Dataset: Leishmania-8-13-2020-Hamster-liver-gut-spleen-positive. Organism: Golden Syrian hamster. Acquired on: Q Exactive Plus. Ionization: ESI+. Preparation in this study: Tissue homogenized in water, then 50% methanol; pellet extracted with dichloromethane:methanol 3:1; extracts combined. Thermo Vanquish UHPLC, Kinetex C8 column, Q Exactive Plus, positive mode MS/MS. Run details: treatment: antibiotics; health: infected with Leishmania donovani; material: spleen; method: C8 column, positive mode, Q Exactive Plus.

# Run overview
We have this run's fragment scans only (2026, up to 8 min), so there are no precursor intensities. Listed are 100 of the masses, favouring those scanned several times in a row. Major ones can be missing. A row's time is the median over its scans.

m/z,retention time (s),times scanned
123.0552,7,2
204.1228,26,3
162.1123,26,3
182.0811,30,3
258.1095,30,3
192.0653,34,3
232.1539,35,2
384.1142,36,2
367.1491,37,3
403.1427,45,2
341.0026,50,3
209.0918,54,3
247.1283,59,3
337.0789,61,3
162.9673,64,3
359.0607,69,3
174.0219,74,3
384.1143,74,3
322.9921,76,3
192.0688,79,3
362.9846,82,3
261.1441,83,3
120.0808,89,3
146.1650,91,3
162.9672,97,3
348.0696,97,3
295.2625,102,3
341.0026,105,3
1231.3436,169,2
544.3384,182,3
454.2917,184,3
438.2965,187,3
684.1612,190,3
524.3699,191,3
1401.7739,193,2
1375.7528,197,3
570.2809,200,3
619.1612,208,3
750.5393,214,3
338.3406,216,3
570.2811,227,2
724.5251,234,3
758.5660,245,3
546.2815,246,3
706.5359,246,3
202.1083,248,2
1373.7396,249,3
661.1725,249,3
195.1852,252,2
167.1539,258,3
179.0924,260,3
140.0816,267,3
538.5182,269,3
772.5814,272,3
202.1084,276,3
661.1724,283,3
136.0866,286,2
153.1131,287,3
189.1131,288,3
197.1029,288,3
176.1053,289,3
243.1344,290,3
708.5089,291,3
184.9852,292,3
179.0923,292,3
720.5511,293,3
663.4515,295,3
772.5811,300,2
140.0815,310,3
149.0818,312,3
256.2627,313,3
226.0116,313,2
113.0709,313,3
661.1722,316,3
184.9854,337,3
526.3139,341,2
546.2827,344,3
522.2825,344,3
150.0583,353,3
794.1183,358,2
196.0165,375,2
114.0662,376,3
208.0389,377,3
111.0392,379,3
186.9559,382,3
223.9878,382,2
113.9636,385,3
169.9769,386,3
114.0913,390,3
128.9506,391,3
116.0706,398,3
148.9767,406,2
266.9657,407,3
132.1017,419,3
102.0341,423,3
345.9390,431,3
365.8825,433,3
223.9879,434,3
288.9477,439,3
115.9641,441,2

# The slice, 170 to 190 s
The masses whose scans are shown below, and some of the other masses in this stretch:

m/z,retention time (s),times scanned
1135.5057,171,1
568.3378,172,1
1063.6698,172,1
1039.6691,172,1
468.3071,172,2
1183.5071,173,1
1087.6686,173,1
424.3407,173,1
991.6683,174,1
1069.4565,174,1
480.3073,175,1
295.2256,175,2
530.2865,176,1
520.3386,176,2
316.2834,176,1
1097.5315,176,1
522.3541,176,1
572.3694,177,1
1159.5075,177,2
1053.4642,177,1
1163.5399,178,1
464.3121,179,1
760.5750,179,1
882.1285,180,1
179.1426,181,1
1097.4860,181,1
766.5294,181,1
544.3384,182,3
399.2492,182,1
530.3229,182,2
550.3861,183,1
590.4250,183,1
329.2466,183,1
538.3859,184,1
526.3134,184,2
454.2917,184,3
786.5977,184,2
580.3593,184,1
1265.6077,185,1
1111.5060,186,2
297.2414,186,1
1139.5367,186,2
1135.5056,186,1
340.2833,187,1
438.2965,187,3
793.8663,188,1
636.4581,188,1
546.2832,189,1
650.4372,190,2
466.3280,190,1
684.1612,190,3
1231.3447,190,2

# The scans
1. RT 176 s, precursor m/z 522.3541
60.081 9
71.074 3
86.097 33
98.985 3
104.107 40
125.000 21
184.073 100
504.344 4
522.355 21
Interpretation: Level 3: LPC 18:1 | C26H52NO7P | [M+H]+.

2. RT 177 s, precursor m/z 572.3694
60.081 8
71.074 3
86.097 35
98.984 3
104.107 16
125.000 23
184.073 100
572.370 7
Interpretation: lysophosphatidylcholine; LPC 22:4; C30H54NO7P; [M+H]+.

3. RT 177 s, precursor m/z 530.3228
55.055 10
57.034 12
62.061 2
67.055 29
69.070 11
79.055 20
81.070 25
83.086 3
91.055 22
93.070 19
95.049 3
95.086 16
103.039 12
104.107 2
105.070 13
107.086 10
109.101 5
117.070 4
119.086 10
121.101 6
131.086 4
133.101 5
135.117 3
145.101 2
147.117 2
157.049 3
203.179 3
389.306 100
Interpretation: Level 3: LPE 22:4 | C27H48NO7P | [M+H]+. The chain is known only by its carbons and double bonds.

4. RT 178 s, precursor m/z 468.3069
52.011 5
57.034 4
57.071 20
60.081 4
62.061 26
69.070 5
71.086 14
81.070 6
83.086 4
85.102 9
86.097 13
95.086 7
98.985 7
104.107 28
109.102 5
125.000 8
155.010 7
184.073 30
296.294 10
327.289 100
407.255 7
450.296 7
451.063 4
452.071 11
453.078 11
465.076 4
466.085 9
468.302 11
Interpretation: Composition C22H47NO7P+; not identified further. Likely class: Glycerophospholipids.

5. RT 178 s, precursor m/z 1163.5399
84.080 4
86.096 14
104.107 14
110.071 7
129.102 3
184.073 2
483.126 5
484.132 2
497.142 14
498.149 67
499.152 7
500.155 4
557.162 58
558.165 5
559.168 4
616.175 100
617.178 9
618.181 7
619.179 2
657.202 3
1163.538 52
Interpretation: By mass alone: 110.071 C5H8N3+, 104.107 C5H14NO+, 86.096 C5H12N+. No confident formula. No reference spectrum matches.

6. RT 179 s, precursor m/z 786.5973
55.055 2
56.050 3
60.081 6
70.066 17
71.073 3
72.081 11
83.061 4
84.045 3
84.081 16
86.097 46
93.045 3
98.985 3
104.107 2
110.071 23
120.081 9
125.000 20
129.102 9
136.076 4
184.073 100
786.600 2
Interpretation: [M+H]+ of PC 36:2, C44H84NO8P (rule-based lipid annotation).

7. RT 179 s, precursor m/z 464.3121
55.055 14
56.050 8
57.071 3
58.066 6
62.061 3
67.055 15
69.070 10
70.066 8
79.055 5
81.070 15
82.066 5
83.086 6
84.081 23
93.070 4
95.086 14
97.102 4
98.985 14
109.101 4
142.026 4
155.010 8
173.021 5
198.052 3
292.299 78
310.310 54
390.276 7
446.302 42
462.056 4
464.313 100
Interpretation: Likely formula C23H46NO6P ([M+H]+, ion C23H47NO6P+). Likely class: Glycerophospholipids.
Structure candidates for C23H46NO6P [M+H]+, most likely first:
CCCCCC=CCC=CCCCCCCCCNCCOP(=O)(O)OCC(O)CO (in silico), p=0.13
not listed, p=0.87

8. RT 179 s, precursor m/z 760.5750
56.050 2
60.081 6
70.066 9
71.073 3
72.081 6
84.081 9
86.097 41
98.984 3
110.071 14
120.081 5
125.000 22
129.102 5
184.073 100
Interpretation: A weak lead: PC 34:2, C42H80NO8P, [M+H]+. The selected precursor is its M+2 isotope peak.

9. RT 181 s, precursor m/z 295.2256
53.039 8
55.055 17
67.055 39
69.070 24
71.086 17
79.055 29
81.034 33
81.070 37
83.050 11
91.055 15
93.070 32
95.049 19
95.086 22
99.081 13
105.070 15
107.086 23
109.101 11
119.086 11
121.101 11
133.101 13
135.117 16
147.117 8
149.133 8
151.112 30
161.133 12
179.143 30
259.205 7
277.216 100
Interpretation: Composition C18H31O3+; not identified further.

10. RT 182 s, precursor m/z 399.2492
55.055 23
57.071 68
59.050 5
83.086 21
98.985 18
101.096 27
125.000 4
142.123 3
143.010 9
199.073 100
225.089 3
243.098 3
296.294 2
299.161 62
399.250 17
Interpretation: C18H39O7P, seen as [M+H]+. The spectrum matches Tri(butoxyethyl)phosphate, CCCCOCCOP(=O)(OCCOCCCC)OCCOCCCC (MSI level 2). Class: Organic acids and derivatives > Organic phosphoric acids and derivatives.

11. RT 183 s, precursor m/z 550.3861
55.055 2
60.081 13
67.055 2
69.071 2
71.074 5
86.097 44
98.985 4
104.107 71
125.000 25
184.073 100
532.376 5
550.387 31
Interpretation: lysophosphatidylcholine; LPC 20:1; C28H56NO7P; [M+H]+.

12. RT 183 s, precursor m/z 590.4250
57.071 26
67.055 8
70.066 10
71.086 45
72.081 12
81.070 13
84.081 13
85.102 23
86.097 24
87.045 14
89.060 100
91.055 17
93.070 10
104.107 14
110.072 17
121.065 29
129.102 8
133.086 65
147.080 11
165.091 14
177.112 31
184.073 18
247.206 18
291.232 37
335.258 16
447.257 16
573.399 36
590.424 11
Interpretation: Composition C31H60NO9+; not identified further. Likely class: Phenol ethers.

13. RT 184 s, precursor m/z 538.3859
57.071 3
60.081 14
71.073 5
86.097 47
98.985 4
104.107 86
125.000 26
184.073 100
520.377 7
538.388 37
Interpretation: Level 3: LPC 19:0 | C27H56NO7P | [M+H]+.

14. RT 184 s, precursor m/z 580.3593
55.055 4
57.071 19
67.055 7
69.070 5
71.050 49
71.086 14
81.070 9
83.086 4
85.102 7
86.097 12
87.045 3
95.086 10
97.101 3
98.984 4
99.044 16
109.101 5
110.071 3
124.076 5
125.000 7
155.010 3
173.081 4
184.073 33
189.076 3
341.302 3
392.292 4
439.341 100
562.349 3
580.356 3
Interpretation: Composition C28H55NO9P+; not identified further. Likely class: Glycerophospholipids.

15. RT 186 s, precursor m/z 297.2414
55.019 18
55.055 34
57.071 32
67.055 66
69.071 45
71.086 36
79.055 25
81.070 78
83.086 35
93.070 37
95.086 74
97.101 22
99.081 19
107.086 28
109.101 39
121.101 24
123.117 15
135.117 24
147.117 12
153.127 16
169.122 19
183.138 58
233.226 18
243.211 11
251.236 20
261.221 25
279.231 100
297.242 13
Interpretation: Composition C18H33O3+; not identified further.

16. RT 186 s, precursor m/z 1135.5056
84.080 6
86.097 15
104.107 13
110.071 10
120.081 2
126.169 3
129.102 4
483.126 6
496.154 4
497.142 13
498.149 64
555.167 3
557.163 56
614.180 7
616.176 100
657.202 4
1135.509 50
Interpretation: By mass alone: 110.071 C5H8N3+, 104.107 C5H14NO+, 86.097 C5H12N+, 84.080 C5H10N+. No confident formula. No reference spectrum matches.

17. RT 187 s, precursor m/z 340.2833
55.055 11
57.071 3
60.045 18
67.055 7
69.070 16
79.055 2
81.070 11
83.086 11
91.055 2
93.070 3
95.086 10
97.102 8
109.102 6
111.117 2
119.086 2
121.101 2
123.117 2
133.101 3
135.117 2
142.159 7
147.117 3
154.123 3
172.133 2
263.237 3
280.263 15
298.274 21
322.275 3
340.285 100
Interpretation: Likely formula C20H37NO3 ([M+H]+, ion C20H38NO3+). Likely class: Fatty Acyls.

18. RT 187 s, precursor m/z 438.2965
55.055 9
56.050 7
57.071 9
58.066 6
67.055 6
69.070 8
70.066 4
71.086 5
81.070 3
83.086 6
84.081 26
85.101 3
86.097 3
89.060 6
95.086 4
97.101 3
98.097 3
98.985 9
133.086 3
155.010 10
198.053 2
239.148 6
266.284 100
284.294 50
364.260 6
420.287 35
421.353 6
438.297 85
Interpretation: Level 3: C21H44NO6P | [M+H]+ | LPE O-16:1 or isomer. Compound class: ether lysophosphatidylethanolamine.

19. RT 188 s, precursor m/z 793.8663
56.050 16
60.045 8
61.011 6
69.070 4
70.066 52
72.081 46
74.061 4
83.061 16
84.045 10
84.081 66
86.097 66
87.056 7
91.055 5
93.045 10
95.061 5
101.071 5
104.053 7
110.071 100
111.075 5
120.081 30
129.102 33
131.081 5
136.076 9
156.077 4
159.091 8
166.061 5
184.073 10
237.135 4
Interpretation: By mass alone: 110.071 C5H8N3+, 86.097 C5H12N+, 84.081 C5H10N+, 72.081 C4H10N+, 70.066 C4H8N+. No confident formula. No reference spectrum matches.

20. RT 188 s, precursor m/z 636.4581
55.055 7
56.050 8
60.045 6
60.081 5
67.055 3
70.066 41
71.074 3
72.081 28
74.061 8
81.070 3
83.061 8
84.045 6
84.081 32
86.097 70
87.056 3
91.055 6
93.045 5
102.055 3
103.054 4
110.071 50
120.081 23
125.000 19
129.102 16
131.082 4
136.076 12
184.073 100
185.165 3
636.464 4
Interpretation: Fragments are those of a phosphatidylcholine. Mass fits PC 25:0, C33H66NO8P, as [M+H]+. Sum composition; the individual chains are not resolved.

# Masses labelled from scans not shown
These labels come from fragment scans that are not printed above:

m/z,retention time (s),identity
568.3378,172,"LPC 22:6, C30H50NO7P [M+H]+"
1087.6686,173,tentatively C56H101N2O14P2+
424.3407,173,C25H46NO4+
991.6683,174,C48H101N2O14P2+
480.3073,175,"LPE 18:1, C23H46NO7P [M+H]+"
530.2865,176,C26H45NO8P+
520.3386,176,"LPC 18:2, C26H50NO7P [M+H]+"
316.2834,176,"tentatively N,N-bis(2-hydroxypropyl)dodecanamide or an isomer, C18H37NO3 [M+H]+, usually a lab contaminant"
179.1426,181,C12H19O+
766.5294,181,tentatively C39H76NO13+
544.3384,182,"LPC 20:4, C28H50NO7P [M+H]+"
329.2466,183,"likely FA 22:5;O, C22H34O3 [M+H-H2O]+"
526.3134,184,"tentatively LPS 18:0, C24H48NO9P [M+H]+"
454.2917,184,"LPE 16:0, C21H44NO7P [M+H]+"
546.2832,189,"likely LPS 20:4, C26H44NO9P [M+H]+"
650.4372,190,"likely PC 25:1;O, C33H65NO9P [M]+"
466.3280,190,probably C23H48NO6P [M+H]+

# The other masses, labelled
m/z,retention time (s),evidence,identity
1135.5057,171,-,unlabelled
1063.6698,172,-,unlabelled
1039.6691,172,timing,probably [2M+H]+ of the molecule that gives 520.3386 (LPC 18:2)
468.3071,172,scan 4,C22H47NO7P+
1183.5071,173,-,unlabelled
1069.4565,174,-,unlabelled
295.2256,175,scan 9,C18H31O3+
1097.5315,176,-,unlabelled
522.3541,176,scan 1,"LPC 18:1, C26H52NO7P [M+H]+"
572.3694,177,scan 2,"LPC 22:4, C30H54NO7P [M+H]+"
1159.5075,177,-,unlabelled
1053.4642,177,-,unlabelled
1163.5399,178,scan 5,unlabelled
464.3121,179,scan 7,probably C23H46NO6P [M+H]+
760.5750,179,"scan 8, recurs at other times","perhaps an isotope peak of C42H81NO8P+ (perhaps background, or a peak's tail)"
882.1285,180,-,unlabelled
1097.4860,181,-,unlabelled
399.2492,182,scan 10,"putatively Tri(butoxyethyl)phosphate, C18H39O7P [M+H]+, usually a lab contaminant"
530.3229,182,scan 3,"LPE 22:4, C27H48NO7P [M+H]+"
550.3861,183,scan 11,"LPC 20:1, C28H56NO7P [M+H]+"
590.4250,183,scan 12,C31H60NO9+
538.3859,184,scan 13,"LPC 19:0, C27H56NO7P [M+H]+"
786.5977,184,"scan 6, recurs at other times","PC 36:2, C44H84NO8P [M+H]+ (perhaps background, or a peak's tail)"
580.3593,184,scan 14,C28H55NO9P+
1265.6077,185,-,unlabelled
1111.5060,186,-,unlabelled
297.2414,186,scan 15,C18H33O3+
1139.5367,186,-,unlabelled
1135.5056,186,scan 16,unlabelled
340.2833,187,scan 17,probably C20H37NO3 [M+H]+
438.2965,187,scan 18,"tentatively LPE O-16:1 or an isomer, C21H44NO6P [M+H]+"
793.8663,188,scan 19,unlabelled
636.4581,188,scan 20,"PC 25:0, C33H66NO8P [M+H]+"
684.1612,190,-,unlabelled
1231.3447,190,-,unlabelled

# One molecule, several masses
- At 176 s, 2 masses probably come from one molecule, LPC 18:2 (C26H50NO7P): 520.3386 [M+H]+ and 1039.6691 [2M+H]+.